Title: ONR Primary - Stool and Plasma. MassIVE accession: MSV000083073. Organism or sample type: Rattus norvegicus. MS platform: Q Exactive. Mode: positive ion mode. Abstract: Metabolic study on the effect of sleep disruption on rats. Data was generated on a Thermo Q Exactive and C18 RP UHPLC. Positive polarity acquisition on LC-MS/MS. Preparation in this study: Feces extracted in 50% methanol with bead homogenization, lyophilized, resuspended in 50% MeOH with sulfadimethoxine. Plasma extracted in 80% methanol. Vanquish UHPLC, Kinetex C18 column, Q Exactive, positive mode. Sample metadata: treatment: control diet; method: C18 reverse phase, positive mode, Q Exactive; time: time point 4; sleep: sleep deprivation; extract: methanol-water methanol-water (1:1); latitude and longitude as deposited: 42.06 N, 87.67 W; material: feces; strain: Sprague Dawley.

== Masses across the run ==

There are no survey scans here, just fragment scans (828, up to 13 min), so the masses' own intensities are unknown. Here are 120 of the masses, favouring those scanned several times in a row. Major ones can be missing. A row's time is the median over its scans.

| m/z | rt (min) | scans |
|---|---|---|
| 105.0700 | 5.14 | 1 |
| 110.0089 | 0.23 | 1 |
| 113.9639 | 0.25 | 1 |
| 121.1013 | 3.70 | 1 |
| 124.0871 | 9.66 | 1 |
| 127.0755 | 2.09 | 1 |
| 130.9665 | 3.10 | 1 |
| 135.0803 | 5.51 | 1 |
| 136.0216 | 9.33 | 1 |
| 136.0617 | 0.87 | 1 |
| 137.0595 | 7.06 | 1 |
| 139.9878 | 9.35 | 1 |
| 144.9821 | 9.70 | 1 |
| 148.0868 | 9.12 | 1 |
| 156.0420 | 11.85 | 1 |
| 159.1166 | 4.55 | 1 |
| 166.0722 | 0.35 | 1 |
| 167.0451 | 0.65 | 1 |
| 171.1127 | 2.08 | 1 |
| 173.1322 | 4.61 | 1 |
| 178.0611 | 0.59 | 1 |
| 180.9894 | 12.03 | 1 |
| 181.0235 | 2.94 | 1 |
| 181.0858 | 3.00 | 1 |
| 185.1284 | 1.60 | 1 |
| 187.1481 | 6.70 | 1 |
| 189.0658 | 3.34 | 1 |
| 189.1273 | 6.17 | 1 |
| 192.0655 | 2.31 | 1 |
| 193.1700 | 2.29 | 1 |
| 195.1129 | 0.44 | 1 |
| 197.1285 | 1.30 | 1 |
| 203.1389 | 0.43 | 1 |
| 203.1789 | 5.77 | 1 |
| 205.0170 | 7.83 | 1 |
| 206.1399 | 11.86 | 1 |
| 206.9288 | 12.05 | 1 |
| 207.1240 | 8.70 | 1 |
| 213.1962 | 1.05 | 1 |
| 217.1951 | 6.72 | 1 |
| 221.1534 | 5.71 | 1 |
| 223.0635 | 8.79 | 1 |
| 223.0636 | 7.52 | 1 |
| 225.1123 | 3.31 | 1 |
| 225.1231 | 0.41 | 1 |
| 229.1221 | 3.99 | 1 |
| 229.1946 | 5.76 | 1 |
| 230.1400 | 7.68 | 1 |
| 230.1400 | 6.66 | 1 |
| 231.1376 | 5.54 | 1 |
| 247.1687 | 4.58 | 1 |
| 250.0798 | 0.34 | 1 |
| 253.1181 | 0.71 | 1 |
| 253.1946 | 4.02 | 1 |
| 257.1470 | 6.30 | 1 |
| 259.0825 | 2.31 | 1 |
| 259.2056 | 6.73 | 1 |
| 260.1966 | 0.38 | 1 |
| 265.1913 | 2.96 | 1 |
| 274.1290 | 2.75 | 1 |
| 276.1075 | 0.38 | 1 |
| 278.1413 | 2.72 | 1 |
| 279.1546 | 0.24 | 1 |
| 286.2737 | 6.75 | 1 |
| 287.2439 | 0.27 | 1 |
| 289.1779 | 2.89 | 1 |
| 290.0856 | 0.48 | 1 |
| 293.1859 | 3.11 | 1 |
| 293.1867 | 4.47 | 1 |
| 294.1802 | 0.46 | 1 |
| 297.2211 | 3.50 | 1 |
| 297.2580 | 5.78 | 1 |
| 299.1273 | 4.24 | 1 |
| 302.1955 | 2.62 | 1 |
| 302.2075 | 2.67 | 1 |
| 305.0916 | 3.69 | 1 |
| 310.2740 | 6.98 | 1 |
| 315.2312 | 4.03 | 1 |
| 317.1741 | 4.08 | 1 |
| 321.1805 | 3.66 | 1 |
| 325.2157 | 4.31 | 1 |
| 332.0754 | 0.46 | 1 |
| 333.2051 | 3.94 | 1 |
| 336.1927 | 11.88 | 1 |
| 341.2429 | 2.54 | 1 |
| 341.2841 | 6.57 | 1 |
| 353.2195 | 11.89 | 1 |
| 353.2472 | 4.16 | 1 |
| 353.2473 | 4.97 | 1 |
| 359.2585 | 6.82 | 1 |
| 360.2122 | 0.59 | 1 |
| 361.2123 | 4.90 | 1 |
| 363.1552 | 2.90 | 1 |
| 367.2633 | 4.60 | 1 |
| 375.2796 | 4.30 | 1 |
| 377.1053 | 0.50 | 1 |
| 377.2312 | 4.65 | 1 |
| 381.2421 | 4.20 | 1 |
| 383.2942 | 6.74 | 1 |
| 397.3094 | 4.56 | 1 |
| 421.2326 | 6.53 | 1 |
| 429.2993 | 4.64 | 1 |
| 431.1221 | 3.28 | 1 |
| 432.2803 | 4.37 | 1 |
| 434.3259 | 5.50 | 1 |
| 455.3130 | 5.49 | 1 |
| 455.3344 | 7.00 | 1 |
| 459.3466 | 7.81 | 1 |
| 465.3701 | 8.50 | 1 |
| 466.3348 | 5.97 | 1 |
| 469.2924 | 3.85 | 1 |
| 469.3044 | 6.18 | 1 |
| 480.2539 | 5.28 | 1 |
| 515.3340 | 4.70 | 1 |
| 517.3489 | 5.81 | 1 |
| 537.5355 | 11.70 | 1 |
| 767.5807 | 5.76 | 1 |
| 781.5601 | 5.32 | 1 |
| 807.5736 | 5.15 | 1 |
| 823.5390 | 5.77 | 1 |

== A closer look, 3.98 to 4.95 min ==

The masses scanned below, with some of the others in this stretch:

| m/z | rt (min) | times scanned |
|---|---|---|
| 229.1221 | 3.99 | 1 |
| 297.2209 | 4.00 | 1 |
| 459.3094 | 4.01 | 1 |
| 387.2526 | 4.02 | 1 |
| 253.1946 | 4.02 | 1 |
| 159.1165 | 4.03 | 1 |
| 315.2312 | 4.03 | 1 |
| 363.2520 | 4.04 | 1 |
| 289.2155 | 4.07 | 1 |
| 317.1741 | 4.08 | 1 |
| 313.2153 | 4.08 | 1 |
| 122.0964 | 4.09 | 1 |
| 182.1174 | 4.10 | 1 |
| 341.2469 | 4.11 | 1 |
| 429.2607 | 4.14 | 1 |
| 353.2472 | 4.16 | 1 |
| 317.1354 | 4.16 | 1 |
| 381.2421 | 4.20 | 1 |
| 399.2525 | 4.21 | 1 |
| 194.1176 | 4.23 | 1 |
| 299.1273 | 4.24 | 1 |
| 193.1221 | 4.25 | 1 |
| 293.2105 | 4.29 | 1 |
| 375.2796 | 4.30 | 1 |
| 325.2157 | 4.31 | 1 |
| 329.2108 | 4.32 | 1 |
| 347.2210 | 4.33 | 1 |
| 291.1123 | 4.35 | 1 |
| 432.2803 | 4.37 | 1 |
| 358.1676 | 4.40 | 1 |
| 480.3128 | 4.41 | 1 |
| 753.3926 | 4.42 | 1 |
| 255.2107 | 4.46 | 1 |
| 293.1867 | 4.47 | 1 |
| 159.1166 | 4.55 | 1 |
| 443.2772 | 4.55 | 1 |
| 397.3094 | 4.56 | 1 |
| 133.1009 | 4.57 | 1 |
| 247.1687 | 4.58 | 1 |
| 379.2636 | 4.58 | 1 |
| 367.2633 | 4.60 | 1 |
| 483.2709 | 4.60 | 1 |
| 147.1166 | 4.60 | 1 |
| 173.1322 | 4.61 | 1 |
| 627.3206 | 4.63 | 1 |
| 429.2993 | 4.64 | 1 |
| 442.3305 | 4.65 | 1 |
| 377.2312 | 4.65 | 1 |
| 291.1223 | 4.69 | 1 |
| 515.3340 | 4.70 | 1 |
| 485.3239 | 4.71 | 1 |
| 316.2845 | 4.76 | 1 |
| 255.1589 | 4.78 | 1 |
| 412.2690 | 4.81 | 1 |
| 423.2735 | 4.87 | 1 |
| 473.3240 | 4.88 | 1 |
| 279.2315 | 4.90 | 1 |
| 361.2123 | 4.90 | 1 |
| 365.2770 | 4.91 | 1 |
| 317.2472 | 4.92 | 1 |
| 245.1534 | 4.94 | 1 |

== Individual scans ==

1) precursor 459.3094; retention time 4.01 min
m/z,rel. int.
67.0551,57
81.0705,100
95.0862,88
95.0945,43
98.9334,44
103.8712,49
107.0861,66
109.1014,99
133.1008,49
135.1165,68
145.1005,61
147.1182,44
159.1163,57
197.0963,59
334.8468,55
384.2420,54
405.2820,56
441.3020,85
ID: Tentative composition C28H43O5+. (p = 0.87).
Fragment ions: 197.0963 = C14H13O+; 159.1163 = C12H15+; 145.1005 = C11H13+; 135.1165 = C10H15+; 133.1008 = C10H13+; 109.1014 = C8H13+; 107.0861 = C8H11+; 95.0862 = C7H11+; 81.0705 = C6H9+; 67.0551 = C5H7+

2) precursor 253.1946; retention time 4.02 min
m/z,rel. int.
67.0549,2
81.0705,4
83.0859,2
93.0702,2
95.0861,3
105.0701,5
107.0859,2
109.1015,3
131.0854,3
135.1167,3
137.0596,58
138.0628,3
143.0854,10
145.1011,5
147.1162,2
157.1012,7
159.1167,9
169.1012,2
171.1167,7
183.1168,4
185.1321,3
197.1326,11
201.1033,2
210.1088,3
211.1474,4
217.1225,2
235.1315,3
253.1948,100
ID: Tentative composition C19H25+.

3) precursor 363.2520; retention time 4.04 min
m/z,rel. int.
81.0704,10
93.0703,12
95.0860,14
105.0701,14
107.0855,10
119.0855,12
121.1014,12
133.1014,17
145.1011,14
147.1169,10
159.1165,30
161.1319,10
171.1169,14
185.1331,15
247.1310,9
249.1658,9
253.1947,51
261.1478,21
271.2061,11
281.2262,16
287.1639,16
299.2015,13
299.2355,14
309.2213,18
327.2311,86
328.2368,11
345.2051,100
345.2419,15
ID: Likely formula C22H34O4 ([M+H]+, ion C22H35O4+). (p = 0.74). Likely class: Steroids and steroid derivatives.
Fragment ions: 345.2419 = C22H33O3+ (loss of H2O); 327.2311 = C22H31O2+ (loss of 2 H2O); 309.2213 = C22H29O+ (loss of 3 H2O); 299.2015 = C20H27O2+; 281.2262 = C21H29+; 271.2061 = C19H27O+ (loss of C3H8O3); 261.1478 = C16H21O3+; 253.1947 = C19H25+; 185.1331 = C14H17+; 171.1169 = C13H15+; 161.1319 = C12H17+; 159.1165 = C12H15+; 147.1169 = C11H15+; 145.1011 = C11H13+; 133.1014 = C10H13+; 121.1014 = C9H13+; 119.0855 = C9H11+; 107.0855 = C8H11+; 105.0701 = C8H9+; 95.0860 = C7H11+; 93.0703 = C7H9+; 81.0704 = C6H9+

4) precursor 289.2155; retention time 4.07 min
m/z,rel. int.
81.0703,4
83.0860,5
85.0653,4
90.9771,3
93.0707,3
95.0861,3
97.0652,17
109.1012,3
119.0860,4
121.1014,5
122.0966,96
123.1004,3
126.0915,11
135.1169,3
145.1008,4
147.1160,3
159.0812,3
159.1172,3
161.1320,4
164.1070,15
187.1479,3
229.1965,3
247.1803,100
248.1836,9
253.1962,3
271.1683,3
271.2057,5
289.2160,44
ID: Tentative composition C19H29O2+. A better scan would help confirm this. Some main peaks are unassigned, so the spectrum may be mixed.

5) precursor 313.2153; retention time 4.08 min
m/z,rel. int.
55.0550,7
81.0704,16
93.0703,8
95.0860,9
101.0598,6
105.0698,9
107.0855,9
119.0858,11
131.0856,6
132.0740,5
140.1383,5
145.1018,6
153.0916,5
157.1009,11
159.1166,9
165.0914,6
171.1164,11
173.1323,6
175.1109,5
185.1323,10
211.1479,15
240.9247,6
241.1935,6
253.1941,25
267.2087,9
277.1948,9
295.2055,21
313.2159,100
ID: Composition C21H29O2+; not identified further. (p = 0.96).
Fragment ions: 313.2159 = precursor; 295.2055 = C21H27O+ (loss of H2O); 277.1948 = C21H25+ (loss of 2 H2O); 211.1479 = C16H19+; 185.1323 = C14H17+; 173.1323 = C13H17+; 171.1164 = C13H15+; 165.0914 = C10H13O2+; 159.1166 = C12H15+; 157.1009 = C12H13+; 153.0916 = C9H13O2+; 145.1018 = C11H13+; 131.0856 = C10H11+; 119.0858 = C9H11+; 107.0855 = C8H11+; 105.0698 = C8H9+; 101.0598 = C5H9O2+; 95.0860 = C7H11+; 93.0703 = C7H9+; 81.0704 = C6H9+; 55.0550 = C4H7+
Structure candidates, most likely first: CC(=O)C12OC1CC1C3CCC4=CC(O)CCC4(C)C3CCC12C as [M+H-H2O]+ 0.13; CC(=O)C1(O)CCC2C3CC(O)C4=CC(O)CCC4(C)C3CCC21C as [M+H-2H2O]+ 0.07; Alfadolone, CC12CC(=O)C3C(CCC4CC(O)CCC43C)C1CCC2C(=O)CO as [M+H-2H2O]+ 0.07; none of these 0.73

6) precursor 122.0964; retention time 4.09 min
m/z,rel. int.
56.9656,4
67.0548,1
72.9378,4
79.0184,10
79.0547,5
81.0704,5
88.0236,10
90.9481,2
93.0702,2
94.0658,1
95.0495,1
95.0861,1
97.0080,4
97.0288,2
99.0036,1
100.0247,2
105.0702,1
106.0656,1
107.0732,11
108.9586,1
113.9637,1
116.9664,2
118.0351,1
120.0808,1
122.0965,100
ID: Composition C8H12N+; not identified further.

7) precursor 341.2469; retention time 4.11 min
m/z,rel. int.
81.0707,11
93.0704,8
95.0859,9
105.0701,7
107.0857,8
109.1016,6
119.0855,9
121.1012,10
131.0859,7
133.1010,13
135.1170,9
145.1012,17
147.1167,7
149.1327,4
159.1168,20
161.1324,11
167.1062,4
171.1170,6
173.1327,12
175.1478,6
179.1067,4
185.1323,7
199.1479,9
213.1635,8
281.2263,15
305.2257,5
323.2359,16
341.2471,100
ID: Likely formula C23H36O4 ([M+H-2H2O]+, ion C23H33O2+). (p = 0.83).
Fragment ions: 341.2471 = precursor; 305.2257 = C23H29+ (loss of 2 H2O); 281.2263 = C21H29+ (loss of C2H4O2); 213.1635 = C16H21+; 199.1479 = C15H19+; 185.1323 = C14H17+; 179.1067 = C11H15O2+; 175.1478 = C13H19+; 173.1327 = C13H17+; 171.1170 = C13H15+; 167.1062 = C10H15O2+; 161.1324 = C12H17+; 159.1168 = C12H15+; 149.1327 = C11H17+; 147.1167 = C11H15+; 145.1012 = C11H13+; 135.1170 = C10H15+; 133.1010 = C10H13+; 131.0859 = C10H11+; 121.1012 = C9H13+; 119.0855 = C9H11+; 109.1016 = C8H13+; 107.0857 = C8H11+; 105.0701 = C8H9+; 95.0859 = C7H11+; 93.0704 = C7H9+; 81.0707 = C6H9+
Structure candidates for C23H36O4 [M+H-2H2O]+, most likely first: CC(CC(=O)O)C1CCC2C3C=CC4CC(O)CCC4(C)C3CC(O)C12C 0.08; CC(CC(=O)O)C1C=CC2C3C(O)CC4CC(O)CCC4(C)C3CCC12C (in silico) 0.03; none of these 0.89

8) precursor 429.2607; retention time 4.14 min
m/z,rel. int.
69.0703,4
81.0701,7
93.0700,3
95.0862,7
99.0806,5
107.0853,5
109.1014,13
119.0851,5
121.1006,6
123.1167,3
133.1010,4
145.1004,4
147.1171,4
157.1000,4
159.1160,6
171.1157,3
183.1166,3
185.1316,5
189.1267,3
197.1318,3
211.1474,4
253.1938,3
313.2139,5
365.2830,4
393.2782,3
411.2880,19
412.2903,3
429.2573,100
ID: Low-mass fragments fit 147.1171 C11H15+, 133.1010 C10H13+, 123.1167 C9H15+, 119.0851 C9H11+, 109.1014 C8H13+, 107.0853 C8H11+, 99.0806 C6H11O+, 95.0862 C7H11+, 93.0700 C7H9+, 81.0701 C6H9+, 69.0703 C5H9+. No confident formula. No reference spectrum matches.

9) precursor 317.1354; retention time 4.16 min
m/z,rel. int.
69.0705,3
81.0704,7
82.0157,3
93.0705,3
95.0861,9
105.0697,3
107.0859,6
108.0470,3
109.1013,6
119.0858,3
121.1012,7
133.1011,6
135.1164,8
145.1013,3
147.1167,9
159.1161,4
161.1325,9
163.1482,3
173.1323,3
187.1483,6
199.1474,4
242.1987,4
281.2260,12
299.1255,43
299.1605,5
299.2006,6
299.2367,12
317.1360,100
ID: Likely formula C16H22O5 ([M+Na]+, ion C16H22NaO5+). (p = 0.87).
Fragment ions: 317.1360 = precursor; 299.1255 = C16H20NaO4+ (loss of H2O); 199.1474 = C15H19+; 187.1483 = C14H19+; 173.1323 = C13H17+; 163.1482 = C12H19+; 161.1325 = C12H17+; 159.1161 = C12H15+; 147.1167 = C11H15+; 145.1013 = C11H13+; 135.1164 = C10H15+; 133.1011 = C10H13+; 121.1012 = C9H13+; 119.0858 = C9H11+; 109.1013 = C8H13+; 107.0859 = C8H11+; 105.0697 = C8H9+; 95.0861 = C7H11+; 93.0705 = C7H9+; 81.0704 = C6H9+; 69.0705 = C5H9+

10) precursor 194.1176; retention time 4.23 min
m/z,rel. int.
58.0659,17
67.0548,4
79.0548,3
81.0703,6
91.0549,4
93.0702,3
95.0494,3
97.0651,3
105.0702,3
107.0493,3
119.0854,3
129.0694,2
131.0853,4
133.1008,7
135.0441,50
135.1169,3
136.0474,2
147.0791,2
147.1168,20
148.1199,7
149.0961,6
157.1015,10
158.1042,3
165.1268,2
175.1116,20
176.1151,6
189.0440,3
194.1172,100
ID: Likely formula C11H16NO2 ([M]+, ion C11H16NO2+). (p = 0.73).
Fragment ions: 194.1172 = precursor; 149.0961 = C10H13O+ (loss of CH3NO); 135.1169 = C10H15+ (loss of CHNO2); 135.0441 = C8H7O2+ (loss of C3H9N); 133.1008 = C10H13+ (loss of CH3NO2); 131.0853 = C10H11+ (loss of CH5NO2); 129.0694 = C10H9+; 119.0854 = C9H11+ (loss of C2H5NO2); 107.0493 = C7H7O+ (loss of C4H9NO); 105.0702 = C8H9+ (loss of C3H7NO2); 97.0651 = C6H9O+ (loss of C5H7NO); 95.0494 = C6H7O+ (loss of C5H9NO); 93.0702 = C7H9+; 91.0549 = C7H7+; 81.0703 = C6H9+; 79.0548 = C6H7+; 67.0548 = C5H7+; 58.0659 = C3H8N+
Structure candidates, most likely first: (3-carboxyphenyl)methyl-trimethylazanium, C[N+](C)(C)Cc1cccc(C(=O)O)c1 as [M]+ 0.45; (4-carboxyphenyl)methyl-trimethylazanium, C[N+](C)(C)Cc1ccc(C(=O)O)cc1 as [M]+ 0.14; 1,3-Benzodioxolylbutanamine, CCC(N)Cc1ccc2c(c1)OCO2 as [M+H]+ 0.04; C[N+](C)(C)Cc1ccccc1C(=O)O as [M]+ (in silico) 0.03; none of these 0.34

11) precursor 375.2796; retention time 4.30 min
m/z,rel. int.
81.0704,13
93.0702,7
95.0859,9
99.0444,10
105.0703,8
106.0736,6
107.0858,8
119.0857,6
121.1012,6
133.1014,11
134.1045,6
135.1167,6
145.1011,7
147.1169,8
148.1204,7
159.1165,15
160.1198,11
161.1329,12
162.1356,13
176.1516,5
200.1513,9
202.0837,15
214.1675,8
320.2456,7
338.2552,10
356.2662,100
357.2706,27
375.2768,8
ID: Low-mass fragments fit 161.1329 C12H17+, 159.1165 C12H15+, 147.1169 C11H15+, 145.1011 C11H13+, 135.1167 C10H15+, 133.1014 C10H13+, 121.1012 C9H13+, 119.0857 C9H11+, 107.0858 C8H11+, 105.0703 C8H9+, 99.0444 C5H7O2+, 95.0859 C7H11+, 93.0702 C7H9+, 81.0704 C6H9+. No confident formula. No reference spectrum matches.

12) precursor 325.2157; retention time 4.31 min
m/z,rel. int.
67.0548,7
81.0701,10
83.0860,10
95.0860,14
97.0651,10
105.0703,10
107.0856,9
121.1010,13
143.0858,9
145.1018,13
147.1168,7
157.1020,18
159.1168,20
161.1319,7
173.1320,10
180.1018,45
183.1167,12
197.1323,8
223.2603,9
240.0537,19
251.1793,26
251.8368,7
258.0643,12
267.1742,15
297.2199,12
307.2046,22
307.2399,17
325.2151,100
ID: Composition C22H29O2+; not identified further. (p = 1.00).
Fragment ions: 325.2151 = precursor; 267.1742 = C19H23O+ (loss of C3H6O); 251.1793 = C19H23+ (loss of C3H6O2); 197.1323 = C15H17+; 183.1167 = C14H15+; 173.1320 = C13H17+; 161.1319 = C12H17+; 159.1168 = C12H15+; 157.1020 = C12H13+; 147.1168 = C11H15+; 145.1018 = C11H13+; 143.0858 = C11H11+; 121.1010 = C9H13+; 107.0856 = C8H11+; 105.0703 = C8H9+; 97.0651 = C6H9O+; 95.0860 = C7H11+; 83.0860 = C6H11+; 81.0701 = C6H9+; 67.0548 = C5H7+

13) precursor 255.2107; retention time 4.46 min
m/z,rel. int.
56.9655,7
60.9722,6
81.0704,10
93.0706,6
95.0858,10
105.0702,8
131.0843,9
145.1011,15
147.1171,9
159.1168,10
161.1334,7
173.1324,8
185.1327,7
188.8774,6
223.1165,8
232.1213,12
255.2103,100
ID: Tentative composition C19H27+. (p = 0.78).
Fragment ions: 255.2103 = precursor; 185.1327 = C14H17+ (loss of C5H10); 173.1324 = C13H17+ (loss of C6H10); 161.1334 = C12H17+ (loss of C7H10); 159.1168 = C12H15+ (loss of C7H12); 147.1171 = C11H15+; 145.1011 = C11H13+; 105.0702 = C8H9+; 95.0858 = C7H11+; 93.0706 = C7H9+; 81.0704 = C6H9+

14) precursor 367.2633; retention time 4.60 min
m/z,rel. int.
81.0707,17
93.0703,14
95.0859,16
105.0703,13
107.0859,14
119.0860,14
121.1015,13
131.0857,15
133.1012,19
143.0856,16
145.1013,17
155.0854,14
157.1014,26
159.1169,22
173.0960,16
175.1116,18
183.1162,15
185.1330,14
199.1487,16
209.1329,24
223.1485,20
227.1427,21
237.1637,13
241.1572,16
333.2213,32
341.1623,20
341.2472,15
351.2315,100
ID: Tentative composition C25H35O2+. (p = 0.64).
Fragment ions: 351.2315 = C24H31O2+ (loss of CH4); 341.2472 = C23H33O2+ (loss of C2H2); 333.2213 = C24H29O+; 237.1637 = C18H21+; 227.1427 = C16H19O+; 223.1485 = C17H19+; 209.1329 = C16H17+; 199.1487 = C15H19+; 185.1330 = C14H17+; 183.1162 = C14H15+; 175.1116 = C12H15O+; 173.0960 = C12H13O+; 159.1169 = C12H15+; 157.1014 = C12H13+; 155.0854 = C12H11+; 145.1013 = C11H13+; 143.0856 = C11H11+; 133.1012 = C10H13+; 131.0857 = C10H11+; 121.1015 = C9H13+; 119.0860 = C9H11+; 107.0859 = C8H11+; 105.0703 = C8H9+; 95.0859 = C7H11+; 93.0703 = C7H9+; 81.0707 = C6H9+
Structure candidates for C25H38O4 [M+H-2H2O]+, most likely first: 5beta-Cholanic acid 3,7-dione methyl ester, COC(=O)CCC(C)C1CCC2C3C(=O)CC4CC(=O)CCC4(C)C3CCC12C 0.05; COC(=O)CCC(C)C1CCC2C3C(=O)CC4C5OC5CCC4(C)C3CCC12C 0.04; Methyl 3,6-dioxo-5beta-cholan-24-oate, COC(=O)CCC(C)C1CCC2C3CC(=O)C4CC(=O)CCC4(C)C3CCC12C 0.04; none of these 0.87

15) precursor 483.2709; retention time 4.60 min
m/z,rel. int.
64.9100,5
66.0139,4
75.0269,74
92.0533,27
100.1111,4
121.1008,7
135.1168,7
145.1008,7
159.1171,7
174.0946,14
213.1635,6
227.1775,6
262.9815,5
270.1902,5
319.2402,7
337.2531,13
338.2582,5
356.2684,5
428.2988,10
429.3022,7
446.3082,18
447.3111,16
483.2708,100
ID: Low-mass fragments fit 159.1171 C12H15+, 145.1008 C11H13+, 135.1168 C10H15+, 121.1008 C9H13+. No confident formula. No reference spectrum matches.

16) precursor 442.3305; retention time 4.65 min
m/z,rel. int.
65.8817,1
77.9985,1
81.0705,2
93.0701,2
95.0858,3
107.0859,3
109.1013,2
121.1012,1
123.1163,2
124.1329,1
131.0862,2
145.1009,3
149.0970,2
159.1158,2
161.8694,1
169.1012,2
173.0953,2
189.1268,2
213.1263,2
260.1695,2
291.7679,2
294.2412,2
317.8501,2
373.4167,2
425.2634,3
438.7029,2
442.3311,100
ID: Tentative composition C28H44NO3+. (p = 0.77).
Fragment ions: 442.3311 = precursor; 189.1268 = C13H17O+; 173.0953 = C12H13O+; 169.1012 = C13H13+; 149.0970 = C10H13O+; 145.1009 = C11H13+; 131.0862 = C10H11+; 123.1163 = C9H15+; 121.1012 = C9H13+; 109.1013 = C8H13+; 107.0859 = C8H11+; 95.0858 = C7H11+; 93.0701 = C7H9+; 81.0705 = C6H9+

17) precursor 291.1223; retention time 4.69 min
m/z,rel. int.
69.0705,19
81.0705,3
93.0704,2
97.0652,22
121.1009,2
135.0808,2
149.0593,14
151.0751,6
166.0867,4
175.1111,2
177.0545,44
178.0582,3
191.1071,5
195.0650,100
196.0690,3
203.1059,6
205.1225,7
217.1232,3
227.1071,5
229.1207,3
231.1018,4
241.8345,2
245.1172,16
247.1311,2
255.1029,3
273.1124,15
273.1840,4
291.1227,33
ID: Likely formula C16H18O5 ([M+H]+, ion C16H19O5+). (p = 0.81).
Fragment ions: 291.1227 = precursor; 273.1124 = C16H17O4+ (loss of H2O); 245.1172 = C15H17O3+ (loss of CH2O2); 227.1071 = C15H15O2+ (loss of CH2O2 + H2O); 205.1225 = C13H17O2+ (loss of C3H2O3); 203.1059 = C13H15O2+ (loss of C3H4O3); 195.0650 = C10H11O4+ (loss of C6H8O); 191.1071 = C12H15O2+; 177.0545 = C10H9O3+; 151.0751 = C9H11O2+; 149.0593 = C9H9O2+; 97.0652 = C6H9O+; 69.0705 = C5H9+

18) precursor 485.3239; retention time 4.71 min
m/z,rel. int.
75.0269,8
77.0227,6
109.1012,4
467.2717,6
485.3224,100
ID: Tentative composition C28H46NaO5+. Another ion of the same compound would help confirm this.

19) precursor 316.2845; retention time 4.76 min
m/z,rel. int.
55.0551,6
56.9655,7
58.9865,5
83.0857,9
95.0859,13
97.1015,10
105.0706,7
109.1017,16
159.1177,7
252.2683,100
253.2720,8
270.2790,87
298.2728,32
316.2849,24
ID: Likely formula C18H37NO3 ([M+H]+, ion C18H38NO3+). (p = 0.98).
Fragment ions: 316.2849 = precursor; 270.2790 = C17H36NO+ (loss of CH2O2); 252.2683 = C17H34N+ (loss of CH2O2 + H2O); 159.1177 = C12H15+; 109.1017 = C8H13+; 105.0706 = C8H9+; 97.1015 = C7H13+; 95.0859 = C7H11+; 83.0857 = C6H11+; 55.0551 = C4H7+

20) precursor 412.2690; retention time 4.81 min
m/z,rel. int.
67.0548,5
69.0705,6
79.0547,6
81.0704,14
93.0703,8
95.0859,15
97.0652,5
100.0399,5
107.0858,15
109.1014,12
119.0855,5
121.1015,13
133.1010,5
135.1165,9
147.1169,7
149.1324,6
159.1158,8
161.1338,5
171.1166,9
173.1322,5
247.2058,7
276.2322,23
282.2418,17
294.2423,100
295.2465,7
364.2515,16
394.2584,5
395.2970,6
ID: Composition C22H38NO6+; not identified further. (p = 0.97).
Fragment ions: 394.2584 = C22H36NO5+ (loss of H2O); 294.2423 = C18H32NO2+; 276.2322 = C18H30NO+; 247.2058 = C17H27O+; 173.1322 = C13H17+; 171.1166 = C13H15+; 149.1324 = C11H17+; 147.1169 = C11H15+; 135.1165 = C10H15+; 133.1010 = C10H13+; 121.1015 = C9H13+; 119.0855 = C9H11+; 109.1014 = C8H13+; 107.0858 = C8H11+; 100.0399 = C4H6NO2+; 97.0652 = C6H9O+; 95.0859 = C7H11+; 93.0703 = C7H9+; 81.0704 = C6H9+; 79.0547 = C6H7+; 69.0705 = C5H9+; 67.0548 = C5H7+

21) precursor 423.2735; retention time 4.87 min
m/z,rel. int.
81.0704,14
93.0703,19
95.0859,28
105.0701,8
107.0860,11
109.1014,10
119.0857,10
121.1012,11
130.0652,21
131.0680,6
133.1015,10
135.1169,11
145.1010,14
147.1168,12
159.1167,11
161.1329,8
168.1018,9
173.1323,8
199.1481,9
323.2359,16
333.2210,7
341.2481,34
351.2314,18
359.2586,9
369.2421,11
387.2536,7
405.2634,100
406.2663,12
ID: Likely formula C24H38O6 ([M+H]+, ion C24H39O6+). (p = 0.93).
Fragment ions: 405.2634 = C24H37O5+ (loss of H2O); 387.2536 = C24H35O4+ (loss of 2 H2O); 369.2421 = C24H33O3+ (loss of 3 H2O); 359.2586 = C23H35O3+ (loss of CH2O2 + H2O); 351.2314 = C24H31O2+; 341.2481 = C23H33O2+; 333.2210 = C24H29O+; 199.1481 = C15H19+; 173.1323 = C13H17+; 161.1329 = C12H17+; 159.1167 = C12H15+; 147.1168 = C11H15+; 145.1010 = C11H13+; 135.1169 = C10H15+; 133.1015 = C10H13+; 121.1012 = C9H13+; 119.0857 = C9H11+; 109.1014 = C8H13+; 107.0860 = C8H11+; 105.0701 = C8H9+; 95.0859 = C7H11+; 93.0703 = C7H9+; 81.0704 = C6H9+

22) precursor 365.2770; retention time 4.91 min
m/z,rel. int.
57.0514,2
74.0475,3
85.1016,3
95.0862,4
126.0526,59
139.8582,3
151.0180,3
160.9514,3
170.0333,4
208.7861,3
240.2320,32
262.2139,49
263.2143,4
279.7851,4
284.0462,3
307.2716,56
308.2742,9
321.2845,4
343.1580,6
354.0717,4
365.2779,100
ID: [M+Na]+ of C19H38N2O3: Lauramidopropyl betaine, CCCCCCCCCCCC(=O)NCCC[N+](C)(C)CC(=O)[O-], or an isomer much like it. (p = 0.92). Likely class: Carboxylic acids and derivatives.
Fragment ions: 365.2779 = precursor; 307.2716 = C17H36N2NaO+ (loss of C2H2O2); 262.2139 = C15H29NNaO+; 240.2320 = C15H30NO+; 126.0526 = C4H9NNaO2+; 95.0862 = C7H11+; 85.1016 = C6H13+

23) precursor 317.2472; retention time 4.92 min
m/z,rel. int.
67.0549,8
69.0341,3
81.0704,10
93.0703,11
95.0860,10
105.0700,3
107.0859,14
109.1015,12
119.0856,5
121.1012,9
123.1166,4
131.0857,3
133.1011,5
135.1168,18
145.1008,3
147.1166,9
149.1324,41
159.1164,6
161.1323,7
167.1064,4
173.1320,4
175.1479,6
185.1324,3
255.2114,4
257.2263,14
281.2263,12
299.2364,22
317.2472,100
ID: Composition C21H33O2+; not identified further. (p = 1.00).
Fragment ions: 317.2472 = precursor; 299.2364 = C21H31O+ (loss of H2O); 281.2263 = C21H29+ (loss of 2 H2O); 257.2263 = C19H29+ (loss of C2H4O2); 255.2114 = C19H27+ (loss of C2H6O2); 185.1324 = C14H17+; 175.1479 = C13H19+; 173.1320 = C13H17+; 167.1064 = C10H15O2+; 161.1323 = C12H17+; 159.1164 = C12H15+; 149.1324 = C11H17+; 147.1166 = C11H15+; 145.1008 = C11H13+; 135.1168 = C10H15+; 133.1011 = C10H13+; 131.0857 = C10H11+; 123.1166 = C9H15+; 121.1012 = C9H13+; 119.0856 = C9H11+; 109.1015 = C8H13+; 107.0859 = C8H11+; 105.0700 = C8H9+; 95.0860 = C7H11+; 93.0703 = C7H9+; 81.0704 = C6H9+; 69.0341 = C4H5O+; 67.0549 = C5H7+

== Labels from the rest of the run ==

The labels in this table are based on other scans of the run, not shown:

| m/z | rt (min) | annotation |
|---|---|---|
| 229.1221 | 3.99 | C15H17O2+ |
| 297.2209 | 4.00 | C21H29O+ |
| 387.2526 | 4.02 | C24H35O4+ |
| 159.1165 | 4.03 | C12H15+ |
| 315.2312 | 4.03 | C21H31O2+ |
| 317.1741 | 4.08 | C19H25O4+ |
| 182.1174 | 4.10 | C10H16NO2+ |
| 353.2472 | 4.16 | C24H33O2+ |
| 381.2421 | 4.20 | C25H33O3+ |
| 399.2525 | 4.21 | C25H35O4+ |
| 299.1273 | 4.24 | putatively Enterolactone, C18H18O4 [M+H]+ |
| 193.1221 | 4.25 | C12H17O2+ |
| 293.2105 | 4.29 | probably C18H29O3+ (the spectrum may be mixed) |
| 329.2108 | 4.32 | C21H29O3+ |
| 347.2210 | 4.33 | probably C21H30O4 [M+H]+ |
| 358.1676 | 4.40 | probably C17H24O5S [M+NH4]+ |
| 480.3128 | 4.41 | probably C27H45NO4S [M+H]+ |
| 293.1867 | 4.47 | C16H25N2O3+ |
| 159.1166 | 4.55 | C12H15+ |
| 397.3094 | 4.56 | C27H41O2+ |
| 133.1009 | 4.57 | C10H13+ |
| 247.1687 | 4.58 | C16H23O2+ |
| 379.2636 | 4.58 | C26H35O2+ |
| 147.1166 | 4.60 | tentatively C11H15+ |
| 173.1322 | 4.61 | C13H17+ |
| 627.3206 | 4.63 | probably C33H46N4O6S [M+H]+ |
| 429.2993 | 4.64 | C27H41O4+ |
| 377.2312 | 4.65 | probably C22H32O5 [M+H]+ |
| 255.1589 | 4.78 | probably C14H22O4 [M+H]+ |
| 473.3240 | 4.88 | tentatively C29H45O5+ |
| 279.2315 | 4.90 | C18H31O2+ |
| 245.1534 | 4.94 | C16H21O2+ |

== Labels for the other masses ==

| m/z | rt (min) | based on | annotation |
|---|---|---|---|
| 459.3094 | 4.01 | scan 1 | tentatively C28H43O5+ |
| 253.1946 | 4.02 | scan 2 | tentatively C19H25+ |
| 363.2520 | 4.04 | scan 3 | probably C22H34O4 [M+H]+ |
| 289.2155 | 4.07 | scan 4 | tentatively C19H29O2+ (the spectrum may be mixed) |
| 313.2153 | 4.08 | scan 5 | C21H29O2+ |
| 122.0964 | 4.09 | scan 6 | probably C8H12N+ |
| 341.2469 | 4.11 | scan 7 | probably C23H36O4 [M+H-2H2O]+ |
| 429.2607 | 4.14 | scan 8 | unlabelled |
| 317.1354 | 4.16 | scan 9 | probably C16H22O5 [M+Na]+ |
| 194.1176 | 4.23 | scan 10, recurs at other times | probably C11H16NO2 [M]+ (perhaps background, or a peak's tail) |
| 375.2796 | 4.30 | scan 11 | unlabelled |
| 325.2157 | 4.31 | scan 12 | C22H29O2+ |
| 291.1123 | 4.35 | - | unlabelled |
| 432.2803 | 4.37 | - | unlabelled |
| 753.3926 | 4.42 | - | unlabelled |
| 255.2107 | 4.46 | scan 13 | tentatively C19H27+ |
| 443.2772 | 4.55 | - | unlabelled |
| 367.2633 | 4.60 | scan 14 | tentatively C25H35O2+ |
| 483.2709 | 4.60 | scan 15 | unlabelled |
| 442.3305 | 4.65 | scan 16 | tentatively C28H44NO3+ |
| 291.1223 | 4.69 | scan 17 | probably C16H18O5 [M+H]+ |
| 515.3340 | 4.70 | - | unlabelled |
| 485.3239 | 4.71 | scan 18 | tentatively C28H46NaO5+ |
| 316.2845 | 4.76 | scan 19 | probably C18H37NO3 [M+H]+ |
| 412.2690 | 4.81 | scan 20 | C22H38NO6+ |
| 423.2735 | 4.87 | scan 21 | probably C24H38O6 [M+H]+ |
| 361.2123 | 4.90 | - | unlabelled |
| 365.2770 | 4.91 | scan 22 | Lauramidopropyl betaine or an isomer, C19H38N2O3 [M+Na]+, usually a lab contaminant |
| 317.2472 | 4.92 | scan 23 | C21H33O2+ |